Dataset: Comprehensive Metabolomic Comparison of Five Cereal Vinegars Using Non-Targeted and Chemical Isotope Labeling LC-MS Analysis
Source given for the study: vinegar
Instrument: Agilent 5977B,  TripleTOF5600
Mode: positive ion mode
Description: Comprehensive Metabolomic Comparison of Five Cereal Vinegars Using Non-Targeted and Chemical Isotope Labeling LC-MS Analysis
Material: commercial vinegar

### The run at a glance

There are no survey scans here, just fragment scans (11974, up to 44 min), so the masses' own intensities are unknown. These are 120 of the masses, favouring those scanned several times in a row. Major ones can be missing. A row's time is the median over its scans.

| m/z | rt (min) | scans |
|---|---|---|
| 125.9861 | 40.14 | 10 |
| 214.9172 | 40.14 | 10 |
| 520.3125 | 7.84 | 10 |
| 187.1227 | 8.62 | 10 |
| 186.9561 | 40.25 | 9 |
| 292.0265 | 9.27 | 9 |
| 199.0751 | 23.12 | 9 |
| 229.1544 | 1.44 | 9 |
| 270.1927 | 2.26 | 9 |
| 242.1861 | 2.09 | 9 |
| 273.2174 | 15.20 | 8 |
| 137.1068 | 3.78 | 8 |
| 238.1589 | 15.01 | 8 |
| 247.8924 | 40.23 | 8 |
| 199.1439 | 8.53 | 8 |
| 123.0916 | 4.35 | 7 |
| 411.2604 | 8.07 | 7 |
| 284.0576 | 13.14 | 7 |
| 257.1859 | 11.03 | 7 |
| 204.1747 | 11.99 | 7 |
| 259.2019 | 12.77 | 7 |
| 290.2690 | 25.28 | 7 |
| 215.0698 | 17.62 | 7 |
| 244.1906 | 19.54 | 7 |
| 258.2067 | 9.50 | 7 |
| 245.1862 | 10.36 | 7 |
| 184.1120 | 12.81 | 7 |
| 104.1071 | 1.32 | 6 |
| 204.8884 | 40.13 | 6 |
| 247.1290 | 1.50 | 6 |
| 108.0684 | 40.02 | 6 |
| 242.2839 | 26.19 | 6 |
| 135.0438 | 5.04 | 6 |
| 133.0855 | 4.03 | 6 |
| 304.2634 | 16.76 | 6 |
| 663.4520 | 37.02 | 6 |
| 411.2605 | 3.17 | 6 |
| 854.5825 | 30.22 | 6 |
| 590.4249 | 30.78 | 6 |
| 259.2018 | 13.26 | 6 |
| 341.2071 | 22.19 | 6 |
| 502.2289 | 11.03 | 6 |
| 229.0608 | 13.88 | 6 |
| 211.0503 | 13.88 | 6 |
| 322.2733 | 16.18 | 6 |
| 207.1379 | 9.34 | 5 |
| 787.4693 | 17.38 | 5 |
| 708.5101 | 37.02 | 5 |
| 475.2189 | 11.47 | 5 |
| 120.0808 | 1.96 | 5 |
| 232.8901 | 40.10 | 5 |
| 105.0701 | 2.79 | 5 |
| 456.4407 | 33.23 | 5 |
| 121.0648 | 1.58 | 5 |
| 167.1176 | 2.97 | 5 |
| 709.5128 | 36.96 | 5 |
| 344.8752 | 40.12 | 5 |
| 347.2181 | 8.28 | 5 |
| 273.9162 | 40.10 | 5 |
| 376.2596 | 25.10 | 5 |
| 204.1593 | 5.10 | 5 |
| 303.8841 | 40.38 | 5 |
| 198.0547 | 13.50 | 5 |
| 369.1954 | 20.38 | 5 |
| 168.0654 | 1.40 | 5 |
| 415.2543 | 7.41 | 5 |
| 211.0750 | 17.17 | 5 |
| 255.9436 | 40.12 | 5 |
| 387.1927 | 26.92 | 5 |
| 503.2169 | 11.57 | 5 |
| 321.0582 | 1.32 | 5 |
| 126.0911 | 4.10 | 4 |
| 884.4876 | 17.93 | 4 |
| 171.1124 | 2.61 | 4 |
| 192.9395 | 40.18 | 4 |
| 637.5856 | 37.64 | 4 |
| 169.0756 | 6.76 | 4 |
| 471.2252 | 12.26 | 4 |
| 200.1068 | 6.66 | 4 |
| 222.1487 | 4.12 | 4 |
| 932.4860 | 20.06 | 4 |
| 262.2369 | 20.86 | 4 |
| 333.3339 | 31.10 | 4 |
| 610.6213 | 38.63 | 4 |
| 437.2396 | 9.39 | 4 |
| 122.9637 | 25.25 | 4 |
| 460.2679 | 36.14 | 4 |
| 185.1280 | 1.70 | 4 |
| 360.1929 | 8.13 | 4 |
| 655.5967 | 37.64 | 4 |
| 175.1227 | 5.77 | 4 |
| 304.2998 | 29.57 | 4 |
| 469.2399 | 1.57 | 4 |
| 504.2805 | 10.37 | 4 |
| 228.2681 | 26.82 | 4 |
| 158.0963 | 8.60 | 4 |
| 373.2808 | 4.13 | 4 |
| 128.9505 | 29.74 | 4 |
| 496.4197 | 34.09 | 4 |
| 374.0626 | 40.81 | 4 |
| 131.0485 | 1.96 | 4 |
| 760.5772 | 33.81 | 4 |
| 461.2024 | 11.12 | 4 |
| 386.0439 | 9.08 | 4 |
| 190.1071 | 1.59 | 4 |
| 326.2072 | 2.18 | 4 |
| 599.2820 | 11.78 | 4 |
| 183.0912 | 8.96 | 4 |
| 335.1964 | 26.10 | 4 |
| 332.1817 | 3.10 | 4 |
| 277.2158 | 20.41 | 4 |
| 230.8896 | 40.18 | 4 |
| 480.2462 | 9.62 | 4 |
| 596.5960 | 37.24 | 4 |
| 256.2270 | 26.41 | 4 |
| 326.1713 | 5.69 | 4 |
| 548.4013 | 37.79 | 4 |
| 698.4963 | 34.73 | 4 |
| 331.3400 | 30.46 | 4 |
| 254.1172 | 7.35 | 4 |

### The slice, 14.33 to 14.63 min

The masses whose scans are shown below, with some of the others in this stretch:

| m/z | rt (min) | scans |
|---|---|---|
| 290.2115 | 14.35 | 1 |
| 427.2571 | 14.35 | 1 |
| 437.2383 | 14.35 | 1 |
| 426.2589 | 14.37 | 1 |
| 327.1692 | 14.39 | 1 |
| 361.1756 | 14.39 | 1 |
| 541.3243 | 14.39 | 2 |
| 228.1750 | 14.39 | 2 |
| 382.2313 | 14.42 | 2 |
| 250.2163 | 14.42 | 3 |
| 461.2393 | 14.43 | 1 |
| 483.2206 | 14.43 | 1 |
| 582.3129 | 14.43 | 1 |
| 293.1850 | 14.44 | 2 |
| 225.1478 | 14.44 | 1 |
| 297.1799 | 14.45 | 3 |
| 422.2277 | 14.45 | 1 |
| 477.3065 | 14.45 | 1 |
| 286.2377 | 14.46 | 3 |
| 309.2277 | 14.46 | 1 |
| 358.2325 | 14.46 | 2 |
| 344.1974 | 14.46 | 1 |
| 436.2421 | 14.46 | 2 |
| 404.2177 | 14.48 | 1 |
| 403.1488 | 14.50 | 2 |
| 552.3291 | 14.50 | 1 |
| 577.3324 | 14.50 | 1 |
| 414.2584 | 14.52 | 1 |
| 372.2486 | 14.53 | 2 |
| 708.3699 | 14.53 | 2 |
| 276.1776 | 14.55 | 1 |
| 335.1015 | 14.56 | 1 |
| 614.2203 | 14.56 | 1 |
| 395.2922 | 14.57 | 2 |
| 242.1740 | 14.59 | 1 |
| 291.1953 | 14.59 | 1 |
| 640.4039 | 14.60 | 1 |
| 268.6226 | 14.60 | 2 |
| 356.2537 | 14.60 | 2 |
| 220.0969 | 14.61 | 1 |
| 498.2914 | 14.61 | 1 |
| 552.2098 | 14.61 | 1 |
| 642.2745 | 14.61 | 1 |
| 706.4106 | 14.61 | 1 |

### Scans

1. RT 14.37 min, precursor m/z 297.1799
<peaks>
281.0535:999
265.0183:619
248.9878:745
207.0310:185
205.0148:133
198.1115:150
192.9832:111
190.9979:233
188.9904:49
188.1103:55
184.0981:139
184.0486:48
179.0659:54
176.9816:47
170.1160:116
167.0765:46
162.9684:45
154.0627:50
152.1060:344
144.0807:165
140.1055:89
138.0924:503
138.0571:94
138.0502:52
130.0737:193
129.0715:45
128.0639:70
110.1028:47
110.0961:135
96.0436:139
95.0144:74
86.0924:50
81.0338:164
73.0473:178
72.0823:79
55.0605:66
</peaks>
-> Tentative composition C15H25N2O4+. A better scan would help confirm this. Some main peaks are unassigned, so the spectrum may be mixed.

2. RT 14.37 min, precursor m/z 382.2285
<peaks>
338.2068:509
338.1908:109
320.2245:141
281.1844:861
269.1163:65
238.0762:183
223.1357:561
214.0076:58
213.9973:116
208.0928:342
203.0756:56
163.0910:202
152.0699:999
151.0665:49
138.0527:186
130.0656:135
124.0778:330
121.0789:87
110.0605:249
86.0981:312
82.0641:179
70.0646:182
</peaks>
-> Fragments with one fitting formula: 130.0656 C9H8N+, 70.0646 C4H8N+.

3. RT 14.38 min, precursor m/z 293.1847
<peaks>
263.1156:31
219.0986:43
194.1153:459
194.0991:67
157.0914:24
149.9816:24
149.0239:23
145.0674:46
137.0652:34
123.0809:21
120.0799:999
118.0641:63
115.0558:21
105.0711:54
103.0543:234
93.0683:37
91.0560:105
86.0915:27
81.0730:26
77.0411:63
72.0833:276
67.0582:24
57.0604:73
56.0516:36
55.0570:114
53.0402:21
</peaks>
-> Fragments with one fitting formula: 103.0543 C8H7+.

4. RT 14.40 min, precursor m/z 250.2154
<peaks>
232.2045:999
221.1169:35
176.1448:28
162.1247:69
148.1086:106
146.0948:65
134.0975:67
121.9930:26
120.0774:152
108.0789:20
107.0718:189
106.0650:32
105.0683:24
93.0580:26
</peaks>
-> Neutral losses: H2O to 232.2045.

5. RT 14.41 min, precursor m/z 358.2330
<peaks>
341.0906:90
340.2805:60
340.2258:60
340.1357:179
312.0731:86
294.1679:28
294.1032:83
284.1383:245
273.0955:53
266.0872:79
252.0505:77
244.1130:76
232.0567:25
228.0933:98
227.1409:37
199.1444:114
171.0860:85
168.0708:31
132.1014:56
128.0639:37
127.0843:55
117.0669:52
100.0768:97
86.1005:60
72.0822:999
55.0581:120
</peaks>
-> Likely formula C17H31N3O5 ([M+H]+, ion C17H32N3O5+).

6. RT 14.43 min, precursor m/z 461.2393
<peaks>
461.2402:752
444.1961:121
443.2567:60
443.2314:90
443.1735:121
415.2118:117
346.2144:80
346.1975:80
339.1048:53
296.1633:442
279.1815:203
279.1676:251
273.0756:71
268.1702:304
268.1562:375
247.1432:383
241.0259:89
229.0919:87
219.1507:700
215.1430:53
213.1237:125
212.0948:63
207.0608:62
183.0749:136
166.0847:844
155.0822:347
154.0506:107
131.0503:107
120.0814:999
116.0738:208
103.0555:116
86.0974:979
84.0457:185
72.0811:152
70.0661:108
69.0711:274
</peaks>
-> Tentative composition C23H33N4O6+.
Assigned peaks:
- 69.0711: C5H9+
- 70.0661: C4H8N+
- 72.0811: C4H10N+
- 84.0457: C4H6NO+
- 86.0974: C5H12N+
- 103.0555: C8H7+
- 120.0814: C8H10N+
- 131.0503: C9H7O+
- 154.0506: C7H8NO3+
- 155.0822: C7H11N2O2+
- 207.0608: C6H11N2O6+
- 213.1237: C10H17N2O3+
- 215.1430: C15H19O+
- 219.1507: C13H19N2O+
- 229.0919: C8H13N4O4+
- 247.1432: C14H19N2O2+
- 268.1562: C14H22NO4+ (loss of C9H11N3O2)
- 268.1702: C18H22NO+ (loss of C5H11N3O5)
- 273.0756: C15H13O5+ (loss of C8H20N4O)
- 279.1676: C10H23N4O5+ (loss of C13H10O)
- 346.1975: C15H28N3O6+ (loss of C8H5N)
- 415.2118: C22H29N3O5+•
- 443.2314: C23H31N4O5+ (loss of H2O)
- 461.2402: C23H33N4O6+ (precursor)

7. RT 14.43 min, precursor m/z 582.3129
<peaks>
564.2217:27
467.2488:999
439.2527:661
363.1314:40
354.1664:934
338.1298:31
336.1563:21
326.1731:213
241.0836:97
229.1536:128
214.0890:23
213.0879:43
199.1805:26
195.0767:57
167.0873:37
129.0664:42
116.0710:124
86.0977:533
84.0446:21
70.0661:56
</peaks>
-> Likely formula C27H43N5O9 ([M+H]+, ion C27H44N5O9+).
Assigned peaks:
- 70.0661: C4H8N+
- 86.0977: C5H12N+
- 116.0710: C5H10NO2+
- 129.0664: C5H9N2O2+
- 195.0767: C9H11N2O3+
- 213.0879: C9H13N2O4+
- 241.0836: C10H13N2O5+
- 354.1664: C16H24N3O6+
- 363.1314: C16H19N4O6+
- 467.2488: C22H35N4O7+ (loss of C5H9NO2)

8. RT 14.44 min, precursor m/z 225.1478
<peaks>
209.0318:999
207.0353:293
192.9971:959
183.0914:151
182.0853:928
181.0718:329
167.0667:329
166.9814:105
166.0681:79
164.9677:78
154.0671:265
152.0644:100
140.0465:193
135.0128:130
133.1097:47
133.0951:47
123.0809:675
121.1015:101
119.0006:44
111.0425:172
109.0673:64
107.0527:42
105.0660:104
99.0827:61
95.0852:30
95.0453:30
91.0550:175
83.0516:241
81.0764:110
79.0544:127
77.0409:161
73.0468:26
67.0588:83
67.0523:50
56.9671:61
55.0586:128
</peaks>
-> Fragments with one fitting formula: 121.1015 C9H13+, 91.0550 C7H7+, 79.0544 C6H7+.

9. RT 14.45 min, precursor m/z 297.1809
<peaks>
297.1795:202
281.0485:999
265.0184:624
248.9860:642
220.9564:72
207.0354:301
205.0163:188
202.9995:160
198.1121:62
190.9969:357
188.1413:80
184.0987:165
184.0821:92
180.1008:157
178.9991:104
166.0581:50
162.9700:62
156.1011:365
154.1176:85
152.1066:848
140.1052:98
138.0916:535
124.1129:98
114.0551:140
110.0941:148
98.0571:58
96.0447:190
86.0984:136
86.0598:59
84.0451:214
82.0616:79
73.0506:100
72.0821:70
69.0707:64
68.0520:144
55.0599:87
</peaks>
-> Tentative composition C15H25N2O4+. Some main peaks are unassigned, so the spectrum may be mixed.

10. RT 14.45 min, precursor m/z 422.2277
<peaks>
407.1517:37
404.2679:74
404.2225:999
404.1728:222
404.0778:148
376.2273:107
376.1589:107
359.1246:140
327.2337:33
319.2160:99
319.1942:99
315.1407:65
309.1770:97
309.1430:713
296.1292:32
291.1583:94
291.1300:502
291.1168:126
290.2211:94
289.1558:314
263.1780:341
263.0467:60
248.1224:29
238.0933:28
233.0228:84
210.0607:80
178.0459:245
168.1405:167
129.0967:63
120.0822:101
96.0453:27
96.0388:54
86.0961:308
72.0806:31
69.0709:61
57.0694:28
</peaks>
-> Fragments with one fitting formula: 86.0961 C5H12N+, 69.0709 C5H9+.

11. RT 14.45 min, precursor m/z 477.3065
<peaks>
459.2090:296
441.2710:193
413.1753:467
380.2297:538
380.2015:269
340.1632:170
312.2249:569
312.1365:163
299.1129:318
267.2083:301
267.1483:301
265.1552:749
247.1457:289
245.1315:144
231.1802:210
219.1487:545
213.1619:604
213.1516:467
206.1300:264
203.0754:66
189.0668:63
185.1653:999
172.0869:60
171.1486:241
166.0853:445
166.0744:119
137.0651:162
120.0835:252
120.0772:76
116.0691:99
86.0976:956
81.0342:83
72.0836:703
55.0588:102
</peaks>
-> Tentative composition C25H41N4O5+.
Assigned peaks:
- 81.0342: C5H5O+
- 86.0976: C5H12N+
- 120.0772: C3H10N3O2+
- 166.0744: C8H10N2O2+•
- 171.1486: C9H19N2O+
- 172.0869: C10H10N3+
- 185.1653: C10H21N2O+
- 189.0668: C10H9N2O2+
- 206.1300: C11H16N3O+
- 213.1516: C15H19N+•
- 219.1487: C13H19N2O+
- 245.1315: C19H17+
- 247.1457: C14H19N2O2+
- 265.1552: C14H21N2O3+
- 267.1483: C14H21NO4+•
- 267.2083: C15H27N2O2+
- 380.2297: C20H32N2O5+•

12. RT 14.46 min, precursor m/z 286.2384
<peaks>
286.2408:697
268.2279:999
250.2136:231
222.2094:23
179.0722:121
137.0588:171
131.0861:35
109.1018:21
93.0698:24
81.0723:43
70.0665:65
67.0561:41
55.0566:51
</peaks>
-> Neutral losses: H2O to 268.2279. Ranked ion formulas (unconfirmed): C16H32NO3+, score 0.95. Top candidate: [M+H]+ of C16H31NO3. Assuming C16H32NO3+: fragments: 268.2279 C16H30NO2+, 137.0588 C8H9O2+.

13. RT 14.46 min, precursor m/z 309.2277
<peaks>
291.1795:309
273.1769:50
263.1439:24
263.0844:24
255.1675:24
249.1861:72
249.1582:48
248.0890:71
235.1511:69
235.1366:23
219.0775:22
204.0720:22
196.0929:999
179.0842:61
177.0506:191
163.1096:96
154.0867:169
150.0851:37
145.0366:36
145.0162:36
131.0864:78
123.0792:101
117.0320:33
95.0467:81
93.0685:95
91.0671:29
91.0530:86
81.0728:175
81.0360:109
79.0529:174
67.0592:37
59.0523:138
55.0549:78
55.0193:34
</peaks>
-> Fragments with one fitting formula: 55.0549 C4H7+.

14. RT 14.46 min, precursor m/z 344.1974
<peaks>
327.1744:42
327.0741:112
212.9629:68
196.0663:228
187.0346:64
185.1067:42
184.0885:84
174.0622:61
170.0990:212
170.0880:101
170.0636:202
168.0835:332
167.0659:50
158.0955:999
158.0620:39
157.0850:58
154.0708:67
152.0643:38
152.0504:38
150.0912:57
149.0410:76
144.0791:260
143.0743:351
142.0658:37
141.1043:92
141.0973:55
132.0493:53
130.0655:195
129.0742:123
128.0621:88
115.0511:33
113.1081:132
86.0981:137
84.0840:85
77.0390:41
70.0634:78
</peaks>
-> Fragments with one fitting formula: 130.0655 C9H8N+, 113.1081 C6H13N2+.

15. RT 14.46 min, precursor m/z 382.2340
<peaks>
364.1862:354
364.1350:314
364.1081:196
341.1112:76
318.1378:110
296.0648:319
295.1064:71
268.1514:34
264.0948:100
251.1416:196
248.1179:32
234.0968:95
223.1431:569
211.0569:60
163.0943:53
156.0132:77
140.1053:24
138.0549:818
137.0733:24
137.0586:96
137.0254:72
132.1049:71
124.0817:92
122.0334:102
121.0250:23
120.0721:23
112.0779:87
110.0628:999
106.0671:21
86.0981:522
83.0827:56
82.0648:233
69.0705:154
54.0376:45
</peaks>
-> Fragments with one fitting formula: 82.0648 C5H8N+, 69.0705 C5H9+.

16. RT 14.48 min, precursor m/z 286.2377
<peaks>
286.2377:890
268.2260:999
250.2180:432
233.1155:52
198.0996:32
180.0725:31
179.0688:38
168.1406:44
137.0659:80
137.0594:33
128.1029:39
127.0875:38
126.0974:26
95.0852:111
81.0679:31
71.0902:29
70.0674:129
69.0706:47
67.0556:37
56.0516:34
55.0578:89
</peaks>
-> Neutral losses: 2 H2O to 250.2180. Ranked ion formulas (unconfirmed): C16H32NO3+, score 0.91. Top candidate: [M+H]+ of C16H31NO3. Assuming C16H32NO3+: assigned product ions: 268.2260 C16H30NO2+, 250.2180 C16H28NO+, 95.0852 C7H11+, 69.0706 C5H9+.

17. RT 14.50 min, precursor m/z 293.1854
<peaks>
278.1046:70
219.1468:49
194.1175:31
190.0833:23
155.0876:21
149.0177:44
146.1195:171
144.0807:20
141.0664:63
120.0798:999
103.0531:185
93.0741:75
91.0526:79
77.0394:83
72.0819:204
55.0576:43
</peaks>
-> Fragments with one fitting formula: 77.0394 C6H5+, 72.0819 C4H10N+.

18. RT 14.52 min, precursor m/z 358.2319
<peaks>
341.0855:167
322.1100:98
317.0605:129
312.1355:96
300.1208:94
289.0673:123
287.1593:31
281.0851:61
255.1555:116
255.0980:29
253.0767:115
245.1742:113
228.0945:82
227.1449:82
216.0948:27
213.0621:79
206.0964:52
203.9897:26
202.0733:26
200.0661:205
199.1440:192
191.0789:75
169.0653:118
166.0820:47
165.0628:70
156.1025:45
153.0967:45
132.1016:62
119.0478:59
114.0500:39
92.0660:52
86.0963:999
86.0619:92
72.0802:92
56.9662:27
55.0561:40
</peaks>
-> Tentative composition C17H32N3O5+. A better scan would help confirm this.
Assigned peaks:
- 72.0802: C4H10N+
- 86.0963: C5H12N+
- 132.1016: C6H14NO2+
- 156.1025: C8H14NO2+
- 166.0820: C4H12N3O4+ (loss of C13H20O)
- 169.0653: C12H9O+
- 199.1440: C10H19N2O2+ (loss of C7H13NO3)
- 200.0661: C7H10N3O4+ (loss of C10H22O)
- 227.1449: C16H19O+
- 245.1742: C13H25O4+ (loss of C4H7N3O)

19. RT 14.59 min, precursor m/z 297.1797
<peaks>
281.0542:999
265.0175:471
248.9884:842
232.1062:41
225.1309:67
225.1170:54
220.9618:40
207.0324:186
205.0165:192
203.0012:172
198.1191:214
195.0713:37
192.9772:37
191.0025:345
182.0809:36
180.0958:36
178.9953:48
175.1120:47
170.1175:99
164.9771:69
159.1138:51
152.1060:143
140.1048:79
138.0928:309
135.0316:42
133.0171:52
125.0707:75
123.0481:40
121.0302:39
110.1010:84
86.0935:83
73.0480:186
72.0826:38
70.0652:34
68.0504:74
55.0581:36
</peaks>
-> Tentative composition C15H25N2O4+. A better scan would help confirm this. Some main peaks are unassigned, so the spectrum may be mixed.

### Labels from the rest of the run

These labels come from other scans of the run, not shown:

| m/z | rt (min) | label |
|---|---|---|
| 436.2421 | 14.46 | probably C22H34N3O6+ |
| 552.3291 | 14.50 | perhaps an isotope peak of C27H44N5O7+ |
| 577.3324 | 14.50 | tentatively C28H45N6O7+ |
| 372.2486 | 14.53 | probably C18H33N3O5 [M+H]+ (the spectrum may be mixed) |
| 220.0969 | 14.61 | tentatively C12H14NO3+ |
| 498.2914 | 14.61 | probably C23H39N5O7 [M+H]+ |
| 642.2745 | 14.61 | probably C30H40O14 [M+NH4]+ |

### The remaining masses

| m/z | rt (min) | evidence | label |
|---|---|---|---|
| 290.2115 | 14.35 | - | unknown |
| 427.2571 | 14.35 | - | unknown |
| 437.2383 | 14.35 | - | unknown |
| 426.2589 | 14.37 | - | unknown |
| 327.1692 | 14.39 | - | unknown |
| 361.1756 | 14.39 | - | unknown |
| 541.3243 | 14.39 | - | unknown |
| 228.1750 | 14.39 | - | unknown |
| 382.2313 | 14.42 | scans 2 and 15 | unknown |
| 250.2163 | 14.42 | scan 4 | unknown |
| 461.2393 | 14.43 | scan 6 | tentatively C23H33N4O6+ |
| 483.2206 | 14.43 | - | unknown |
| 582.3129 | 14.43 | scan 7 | probably C27H43N5O9 [M+H]+ |
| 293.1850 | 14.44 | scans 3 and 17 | unknown |
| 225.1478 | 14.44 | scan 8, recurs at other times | unknown (perhaps background, or a peak's tail) |
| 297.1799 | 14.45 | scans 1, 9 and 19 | tentatively C15H25N2O4+ (the spectrum may be mixed) |
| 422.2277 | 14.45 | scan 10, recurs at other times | unknown (perhaps background, or a peak's tail) |
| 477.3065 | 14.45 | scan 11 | tentatively C25H41N4O5+ |
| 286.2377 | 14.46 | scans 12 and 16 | unknown |
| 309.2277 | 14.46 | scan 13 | unknown |
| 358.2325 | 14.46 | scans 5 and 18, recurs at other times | probably C17H31N3O5 [M+H]+ (perhaps background, or a peak's tail) |
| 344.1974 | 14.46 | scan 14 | unknown |
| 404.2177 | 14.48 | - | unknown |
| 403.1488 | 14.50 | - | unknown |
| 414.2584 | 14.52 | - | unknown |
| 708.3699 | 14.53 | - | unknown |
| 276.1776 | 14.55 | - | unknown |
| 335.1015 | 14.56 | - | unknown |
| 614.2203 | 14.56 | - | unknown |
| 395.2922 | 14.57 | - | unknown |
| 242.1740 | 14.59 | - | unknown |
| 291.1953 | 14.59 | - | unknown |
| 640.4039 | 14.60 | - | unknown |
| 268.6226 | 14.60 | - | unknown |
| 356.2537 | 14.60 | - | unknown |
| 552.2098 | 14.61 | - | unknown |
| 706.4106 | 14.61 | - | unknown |